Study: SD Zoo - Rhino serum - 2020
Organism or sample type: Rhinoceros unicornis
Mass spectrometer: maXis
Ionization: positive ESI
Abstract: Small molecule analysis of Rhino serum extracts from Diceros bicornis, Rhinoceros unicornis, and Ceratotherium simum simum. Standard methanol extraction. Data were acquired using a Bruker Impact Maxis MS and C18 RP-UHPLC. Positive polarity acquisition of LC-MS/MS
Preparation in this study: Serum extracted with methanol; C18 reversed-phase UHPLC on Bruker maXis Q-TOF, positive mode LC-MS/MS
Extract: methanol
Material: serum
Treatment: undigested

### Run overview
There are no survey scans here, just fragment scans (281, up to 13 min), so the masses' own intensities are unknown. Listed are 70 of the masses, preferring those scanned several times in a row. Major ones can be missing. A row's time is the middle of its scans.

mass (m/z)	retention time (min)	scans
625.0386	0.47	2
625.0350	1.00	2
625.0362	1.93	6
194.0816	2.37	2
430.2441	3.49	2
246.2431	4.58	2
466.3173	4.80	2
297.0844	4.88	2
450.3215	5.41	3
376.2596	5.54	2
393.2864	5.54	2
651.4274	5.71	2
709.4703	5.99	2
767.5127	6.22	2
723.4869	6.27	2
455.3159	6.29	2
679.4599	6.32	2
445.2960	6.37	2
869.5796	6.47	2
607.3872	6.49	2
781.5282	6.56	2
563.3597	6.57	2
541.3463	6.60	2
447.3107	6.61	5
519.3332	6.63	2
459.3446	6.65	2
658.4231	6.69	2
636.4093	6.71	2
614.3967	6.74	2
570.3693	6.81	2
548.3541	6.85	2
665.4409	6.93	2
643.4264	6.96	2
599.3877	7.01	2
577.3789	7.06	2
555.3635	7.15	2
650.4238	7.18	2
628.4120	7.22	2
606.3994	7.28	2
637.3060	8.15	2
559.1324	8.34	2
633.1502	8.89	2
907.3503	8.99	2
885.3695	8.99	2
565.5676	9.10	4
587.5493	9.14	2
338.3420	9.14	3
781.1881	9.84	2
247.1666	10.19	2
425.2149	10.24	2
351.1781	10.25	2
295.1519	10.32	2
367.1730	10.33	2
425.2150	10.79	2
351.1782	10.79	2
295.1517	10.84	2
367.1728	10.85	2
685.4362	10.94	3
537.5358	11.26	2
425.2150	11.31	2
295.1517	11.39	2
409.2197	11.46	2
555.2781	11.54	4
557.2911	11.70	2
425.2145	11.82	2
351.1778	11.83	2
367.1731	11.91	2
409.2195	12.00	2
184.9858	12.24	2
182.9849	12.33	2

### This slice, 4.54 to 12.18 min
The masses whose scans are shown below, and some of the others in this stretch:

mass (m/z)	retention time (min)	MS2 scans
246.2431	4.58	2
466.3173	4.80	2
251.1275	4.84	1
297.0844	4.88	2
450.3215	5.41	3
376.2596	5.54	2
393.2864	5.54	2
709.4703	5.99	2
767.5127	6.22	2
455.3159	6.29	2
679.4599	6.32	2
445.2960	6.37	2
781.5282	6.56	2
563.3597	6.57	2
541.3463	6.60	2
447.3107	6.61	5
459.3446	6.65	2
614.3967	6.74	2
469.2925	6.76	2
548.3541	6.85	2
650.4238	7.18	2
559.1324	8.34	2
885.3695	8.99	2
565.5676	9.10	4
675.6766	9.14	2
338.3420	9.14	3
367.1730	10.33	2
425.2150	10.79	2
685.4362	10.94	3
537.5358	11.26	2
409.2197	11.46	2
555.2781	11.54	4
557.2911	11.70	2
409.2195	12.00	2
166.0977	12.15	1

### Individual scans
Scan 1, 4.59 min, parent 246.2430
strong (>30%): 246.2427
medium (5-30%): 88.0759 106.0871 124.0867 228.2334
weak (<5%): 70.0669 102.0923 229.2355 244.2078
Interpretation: Ion formula C14H32NO2+; adduct and structure open.
Annotated peaks: m/z 246.2427 C14H32NO2+ (precursor); m/z 228.2334 C14H30NO+ loss of H2O

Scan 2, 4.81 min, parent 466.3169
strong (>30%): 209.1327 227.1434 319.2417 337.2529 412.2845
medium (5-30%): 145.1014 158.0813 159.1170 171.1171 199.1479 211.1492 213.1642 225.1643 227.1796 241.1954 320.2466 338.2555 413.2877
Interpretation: [M+H]+ of glycocholic acid (C26H43NO6); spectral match. OC1CC2C(C(O)CC3CC(O)CCC32C)C2CCC(C(C)CCC(=O)NCC(=O)O)C12C.
Annotated peaks: m/z 412.2845 C26H38NO3+ loss of 3 H2O; m/z 337.2529 C24H33O+; m/z 319.2417 C24H31+; m/z 241.1954 C18H25+; m/z 227.1796 C17H23+; m/z 227.1434 C16H19O+; m/z 225.1643 C17H21+; m/z 213.1642 C16H21+; m/z 211.1492 C16H19+; m/z 209.1327 C16H17+; m/z 199.1479 C15H19+; m/z 171.1171 C13H15+; m/z 159.1170 C12H15+; m/z 158.0813 C7H12NO3+ from *C(C)CCC(=O)NCC(=O)O; m/z 145.1014 C11H13+

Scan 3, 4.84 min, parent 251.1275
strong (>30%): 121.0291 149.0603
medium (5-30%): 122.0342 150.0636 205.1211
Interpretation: Ion formula C14H19O4+; adduct and structure open. This ion alone may not settle the call.
Annotated peaks: m/z 149.0603 C9H9O2+ loss of C5H10O2; m/z 121.0291 C7H5O2+ loss of C7H14O2

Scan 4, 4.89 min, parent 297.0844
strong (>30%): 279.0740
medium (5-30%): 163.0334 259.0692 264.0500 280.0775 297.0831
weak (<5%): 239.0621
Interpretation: Neutral formula C14H11F3N2O2 ([M+H]+); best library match Flunixin, SMILES Cc1c(Nc2ncccc2C(=O)O)cccc1C(F)(F)F. Class: Benzenoids / Benzene and substituted derivatives.
Annotated peaks: m/z 297.0831 C14H12F3N2O2+ (precursor); m/z 279.0740 C14H10F3N2O+ loss of H2O; m/z 264.0500 C13H7F3N2O+•; m/z 239.0621 C11H9F2N2O2+ loss of C3H3F

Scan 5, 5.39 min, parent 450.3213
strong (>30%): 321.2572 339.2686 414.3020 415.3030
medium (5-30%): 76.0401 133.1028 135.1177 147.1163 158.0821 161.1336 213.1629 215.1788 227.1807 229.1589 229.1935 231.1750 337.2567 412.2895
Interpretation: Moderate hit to glycodeoxycholic acid, CC(CCC(=O)NCC(=O)O)C1CCC2C3CCC4CC(O)CCC4(C)C3CC(O)C12C; C26H43NO5 as [M+H]+. The formula is firmer than the structure. Class: Lipids and lipid-like molecules > Steroids and steroid derivatives.
Annotated peaks: m/z 414.3020 C26H40NO3+ loss of 2 H2O; m/z 339.2686 C24H35O+; m/z 321.2572 C24H33+; m/z 231.1750 C16H23O+; m/z 229.1589 C16H21O+; m/z 227.1807 C17H23+; m/z 215.1788 C16H23+; m/z 161.1336 C12H17+; m/z 158.0821 C7H12NO3+; m/z 147.1163 C11H15+; m/z 135.1177 C10H15+

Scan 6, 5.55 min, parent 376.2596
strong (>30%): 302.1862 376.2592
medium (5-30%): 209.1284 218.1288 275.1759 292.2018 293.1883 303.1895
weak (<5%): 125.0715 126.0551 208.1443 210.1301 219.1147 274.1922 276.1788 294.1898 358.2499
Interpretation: Ion formula C21H34N3O3+; adduct and structure open.
Annotated peaks: m/z 376.2592 C21H34N3O3+ (precursor); m/z 358.2499 C21H32N3O2+ loss of H2O; m/z 302.1862 C17H24N3O2+ loss of C4H10O; m/z 293.1883 C19H23N3+•; m/z 292.2018 C16H26N3O2+ loss of C5H8O; m/z 275.1759 C16H23N2O2+ loss of C5H11NO; m/z 274.1922 C16H24N3O+ loss of C5H10O2; m/z 218.1288 C12H16N3O+ loss of C9H18O2; m/z 209.1284 C11H17N2O2+ loss of C10H17NO; m/z 208.1443 C11H18N3O+ loss of C10H16O2; m/z 126.0551 C6H8NO2+; m/z 125.0715 C6H9N2O+

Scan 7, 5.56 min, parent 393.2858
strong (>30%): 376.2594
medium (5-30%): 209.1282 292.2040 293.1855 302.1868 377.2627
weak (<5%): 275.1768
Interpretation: Tentatively CC(C)(C)C(=O)Nc1cc(NC(=O)C(C)(C)C)cc(NC(=O)C(C)(C)C)c1 (C21H33N3O3, [M+NH4]+). Likely class: Benzene and substituted derivatives.
Structure candidates for C21H33N3O3 [M+NH4]+, most likely first: 67% CC(C)(C)C(=O)Nc1cc(NC(=O)C(C)(C)C)cc(NC(=O)C(C)(C)C)c1; 5% N-[3,5-bis(2-methylbutanoylamino)phenyl]-2-methylbutanamide, CCC(C)C(=O)Nc1cc(NC(=O)C(C)CC)cc(NC(=O)C(C)CC)c1; 28% none of these
Annotated peaks: m/z 376.2594 C21H34N3O3+ loss of NH3; m/z 302.1868 C19H26O3+•; m/z 293.1855 C16H25N2O3+ loss of C5H12N2; m/z 275.1768 C16H23N2O2+ loss of C5H14N2O; m/z 209.1282 C11H17N2O2+ loss of C10H20N2O

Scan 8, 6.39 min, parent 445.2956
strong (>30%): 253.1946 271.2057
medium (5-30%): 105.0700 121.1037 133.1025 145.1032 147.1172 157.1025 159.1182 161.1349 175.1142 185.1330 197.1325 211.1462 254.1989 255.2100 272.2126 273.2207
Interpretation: C27H41O5+; most likely C27H40O5 as [M+H]+. No structure assigned. Likely class: Steroids and steroid derivatives.
Annotated peaks: m/z 273.2207 C19H29O+ loss of C8H12O4; m/z 271.2057 C19H27O+ loss of C8H14O4; m/z 255.2100 C19H27+ loss of C8H14O5; m/z 253.1946 C19H25+ loss of C8H16O5; m/z 197.1325 C15H17+; m/z 185.1330 C14H17+; m/z 157.1025 C12H13+; m/z 147.1172 C11H15+; m/z 105.0700 C8H9+

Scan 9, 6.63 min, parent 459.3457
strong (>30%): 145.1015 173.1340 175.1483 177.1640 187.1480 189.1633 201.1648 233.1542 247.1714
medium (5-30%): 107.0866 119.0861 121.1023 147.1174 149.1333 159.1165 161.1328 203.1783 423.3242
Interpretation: C29H47O4+; most likely C29H46O4 as [M+H]+. No structure assigned. Likely class: Prenol lipids.
Annotated peaks: m/z 233.1542 C15H21O2+; m/z 201.1648 C15H21+; m/z 189.1633 C14H21+; m/z 187.1480 C14H19+; m/z 177.1640 C13H21+; m/z 175.1483 C13H19+; m/z 161.1328 C12H17+; m/z 159.1165 C12H15+; m/z 149.1333 C11H17+; m/z 147.1174 C11H15+; m/z 145.1015 C11H13+; m/z 121.1023 C9H13+; m/z 119.0861 C9H11+; m/z 107.0866 C8H11+

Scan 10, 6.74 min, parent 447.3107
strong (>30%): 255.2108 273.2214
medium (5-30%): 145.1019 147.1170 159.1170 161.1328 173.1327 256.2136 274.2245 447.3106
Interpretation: Ion formula C27H43O5+; adduct and structure open.
Annotated peaks: m/z 447.3106 C27H43O5+ (precursor); m/z 273.2214 C19H29O+ loss of C8H14O4; m/z 255.2108 C19H27+ loss of C8H16O5; m/z 173.1327 C13H17+; m/z 161.1328 C12H17+; m/z 159.1170 C12H15+; m/z 147.1170 C11H15+; m/z 145.1019 C11H13+

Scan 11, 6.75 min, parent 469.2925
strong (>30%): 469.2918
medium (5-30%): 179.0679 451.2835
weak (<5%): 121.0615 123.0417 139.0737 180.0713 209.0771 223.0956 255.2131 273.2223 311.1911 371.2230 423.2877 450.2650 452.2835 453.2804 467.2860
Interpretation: C27H42NaO5+; most likely C27H42O5 as [M+Na]+. No structure assigned. Likely class: Steroids and steroid derivatives.
Annotated peaks: m/z 451.2835 C27H40NaO4+ loss of H2O; m/z 423.2877 C26H40NaO3+ loss of CH2O2; m/z 371.2230 C23H31O4+; m/z 273.2223 C19H29O+ loss of C8H13NaO4; m/z 223.0956 C10H16NaO4+; m/z 179.0679 C8H12NaO3+; m/z 139.0737 C6H12NaO2+

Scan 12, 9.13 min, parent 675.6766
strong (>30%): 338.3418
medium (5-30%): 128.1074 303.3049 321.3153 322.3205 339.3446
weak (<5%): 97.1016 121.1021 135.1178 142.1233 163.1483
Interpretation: Ion formula C44H87N2O2+; adduct and structure open. Likely class: Fatty Acyls.
Annotated peaks: m/z 338.3418 C22H44NO+; m/z 321.3153 C22H41O+; m/z 303.3049 C22H39+; m/z 163.1483 C12H19+; m/z 142.1233 C8H16NO+; m/z 135.1178 C10H15+; m/z 128.1074 C7H14NO+; m/z 121.1021 C9H13+; m/z 97.1016 C7H13+

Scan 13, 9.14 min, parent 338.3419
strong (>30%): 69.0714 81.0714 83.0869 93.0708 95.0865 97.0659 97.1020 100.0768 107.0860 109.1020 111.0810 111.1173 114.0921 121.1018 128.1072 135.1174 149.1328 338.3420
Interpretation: Ion formula C22H44NO+; adduct and structure open. Likely class: Fatty Acyls.
Annotated peaks: m/z 338.3420 C22H44NO+ (precursor); m/z 149.1328 C11H17+; m/z 135.1174 C10H15+; m/z 128.1072 C7H14NO+; m/z 121.1018 C9H13+; m/z 114.0921 C6H12NO+; m/z 111.1173 C8H15+; m/z 111.0810 C7H11O+; m/z 109.1020 C8H13+; m/z 107.0860 C8H11+; m/z 100.0768 C5H10NO+; m/z 97.1020 C7H13+; m/z 97.0659 C6H9O+; m/z 95.0865 C7H11+; m/z 93.0708 C7H9+

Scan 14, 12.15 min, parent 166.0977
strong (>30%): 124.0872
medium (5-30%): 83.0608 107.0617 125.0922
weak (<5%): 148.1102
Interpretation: C8H12N3O+; most likely C8H11N3O as [M+H]+. No structure assigned.
Structure candidates for C8H11N3O [M+H]+, most likely first: 9% CC(=O)Nc1nc(N)ccc1C (in silico); 5% CC(=O)Nc1cc(C)cc(N)n1 (in silico); 4% CC(=O)Nc1ccc(C)c(N)n1 (in silico); 82% none of these
Annotated peaks: m/z 124.0872 C6H10N3+ loss of C2H2O; m/z 83.0608 C4H7N2+ loss of C4H5NO

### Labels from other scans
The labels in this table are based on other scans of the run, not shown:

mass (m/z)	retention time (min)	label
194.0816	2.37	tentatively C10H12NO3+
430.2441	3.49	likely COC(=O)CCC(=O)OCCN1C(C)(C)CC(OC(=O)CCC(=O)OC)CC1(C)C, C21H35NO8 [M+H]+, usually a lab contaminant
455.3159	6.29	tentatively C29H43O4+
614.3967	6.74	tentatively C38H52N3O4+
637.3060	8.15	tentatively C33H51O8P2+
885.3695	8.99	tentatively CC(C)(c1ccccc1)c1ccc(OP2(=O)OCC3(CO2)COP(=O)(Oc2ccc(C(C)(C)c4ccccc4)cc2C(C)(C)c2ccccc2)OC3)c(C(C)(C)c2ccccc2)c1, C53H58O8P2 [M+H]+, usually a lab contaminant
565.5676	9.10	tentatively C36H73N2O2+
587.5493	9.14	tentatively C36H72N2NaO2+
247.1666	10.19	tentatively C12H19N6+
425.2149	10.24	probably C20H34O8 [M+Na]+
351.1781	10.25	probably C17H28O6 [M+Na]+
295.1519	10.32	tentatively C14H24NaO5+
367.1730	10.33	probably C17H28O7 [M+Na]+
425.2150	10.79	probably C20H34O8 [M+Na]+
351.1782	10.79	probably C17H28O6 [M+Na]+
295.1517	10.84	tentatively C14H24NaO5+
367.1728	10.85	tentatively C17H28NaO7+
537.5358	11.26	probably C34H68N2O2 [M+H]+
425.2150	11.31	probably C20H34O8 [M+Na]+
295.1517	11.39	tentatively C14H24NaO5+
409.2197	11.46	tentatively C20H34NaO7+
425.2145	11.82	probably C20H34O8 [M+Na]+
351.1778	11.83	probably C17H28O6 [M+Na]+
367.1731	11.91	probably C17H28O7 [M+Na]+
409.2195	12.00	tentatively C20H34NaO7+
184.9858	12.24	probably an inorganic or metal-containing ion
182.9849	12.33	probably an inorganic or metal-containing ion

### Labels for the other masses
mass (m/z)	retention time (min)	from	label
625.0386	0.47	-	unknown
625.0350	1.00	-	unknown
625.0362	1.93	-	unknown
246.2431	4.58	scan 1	C14H32NO2+
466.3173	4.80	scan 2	putatively glycocholic acid, C26H43NO6 [M+H]+
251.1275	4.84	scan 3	probably C14H19O4+
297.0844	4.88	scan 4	putatively Flunixin, C14H11F3N2O2 [M+H]+
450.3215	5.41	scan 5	tentatively glycodeoxycholic acid or an isomer, C26H43NO5 [M+H]+
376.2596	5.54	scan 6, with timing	probably [M+H]+ of the molecule that gives 393.2864 (C21H33N3O3), usually a lab contaminant
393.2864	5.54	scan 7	tentatively CC(C)(C)C(=O)Nc1cc(NC(=O)C(C)(C)C)cc(NC(=O)C(C)(C)C)c1, C21H33N3O3 [M+NH4]+, usually a lab contaminant
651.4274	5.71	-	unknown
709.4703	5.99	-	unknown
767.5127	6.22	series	probably a PEG-type polymer or detergent, one of a series with steps of C2H4O
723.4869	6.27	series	probably a PEG-type polymer or detergent, one of a series with steps of C2H4O
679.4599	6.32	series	probably a PEG-type polymer or detergent, one of a series with steps of C2H4O
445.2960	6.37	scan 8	probably C27H40O5 [M+H]+
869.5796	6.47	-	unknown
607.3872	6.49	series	probably a PEG-type polymer or detergent, one of a series with steps of C2H4O
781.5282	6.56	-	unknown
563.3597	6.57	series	probably a PEG-type polymer or detergent, one of a series with steps of C2H4O
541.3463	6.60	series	probably a PEG-type polymer or detergent, one of a series with steps of C2H4O
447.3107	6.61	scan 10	C27H43O5+
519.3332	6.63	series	probably a PEG-type polymer or detergent, one of a series with steps of C2H4O
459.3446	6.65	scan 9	probably C29H46O4 [M+H]+
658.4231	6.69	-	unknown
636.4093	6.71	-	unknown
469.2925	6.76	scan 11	probably C27H42O5 [M+Na]+
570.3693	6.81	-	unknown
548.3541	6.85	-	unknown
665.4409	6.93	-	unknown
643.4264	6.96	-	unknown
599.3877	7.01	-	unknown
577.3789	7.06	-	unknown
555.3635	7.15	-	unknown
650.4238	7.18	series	probably a PEG-type polymer or detergent, one of a series with steps of C2H4O
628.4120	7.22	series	probably a PEG-type polymer or detergent, one of a series with steps of C2H4O
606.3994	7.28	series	probably a PEG-type polymer or detergent, one of a series with steps of C2H4O
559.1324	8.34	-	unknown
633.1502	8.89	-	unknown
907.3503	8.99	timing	probably [M+Na]+ of the molecule that gives 885.3695 (C53H58O8P2), usually a lab contaminant
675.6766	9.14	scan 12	C44H87N2O2+
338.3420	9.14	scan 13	C22H44NO+
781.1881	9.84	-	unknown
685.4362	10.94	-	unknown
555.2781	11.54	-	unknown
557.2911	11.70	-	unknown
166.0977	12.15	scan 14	probably C8H11N3O [M+H]+

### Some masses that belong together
- At 5.54 min, 2 masses probably come from one molecule, tentatively CC(C)(C)C(=O)Nc1cc(NC(=O)C(C)(C)C)cc(NC(=O)C(C)(C)C)c1 (C21H33N3O3), usually a lab contaminant: 393.2864 [M+NH4]+ and 376.2596 [M+H]+.
- At 8.99 min, 2 masses probably come from one molecule, tentatively CC(C)(c1ccccc1)c1ccc(OP2(=O)OCC3(CO2)COP(=O)(Oc2ccc(C(C)(C)c4ccccc4)cc2C(C)(C)c2ccccc2)OC3)c(C(C)(C)c2ccccc2)c1 (C53H58O8P2), usually a lab contaminant: 885.3695 [M+H]+ and 907.3503 [M+Na]+.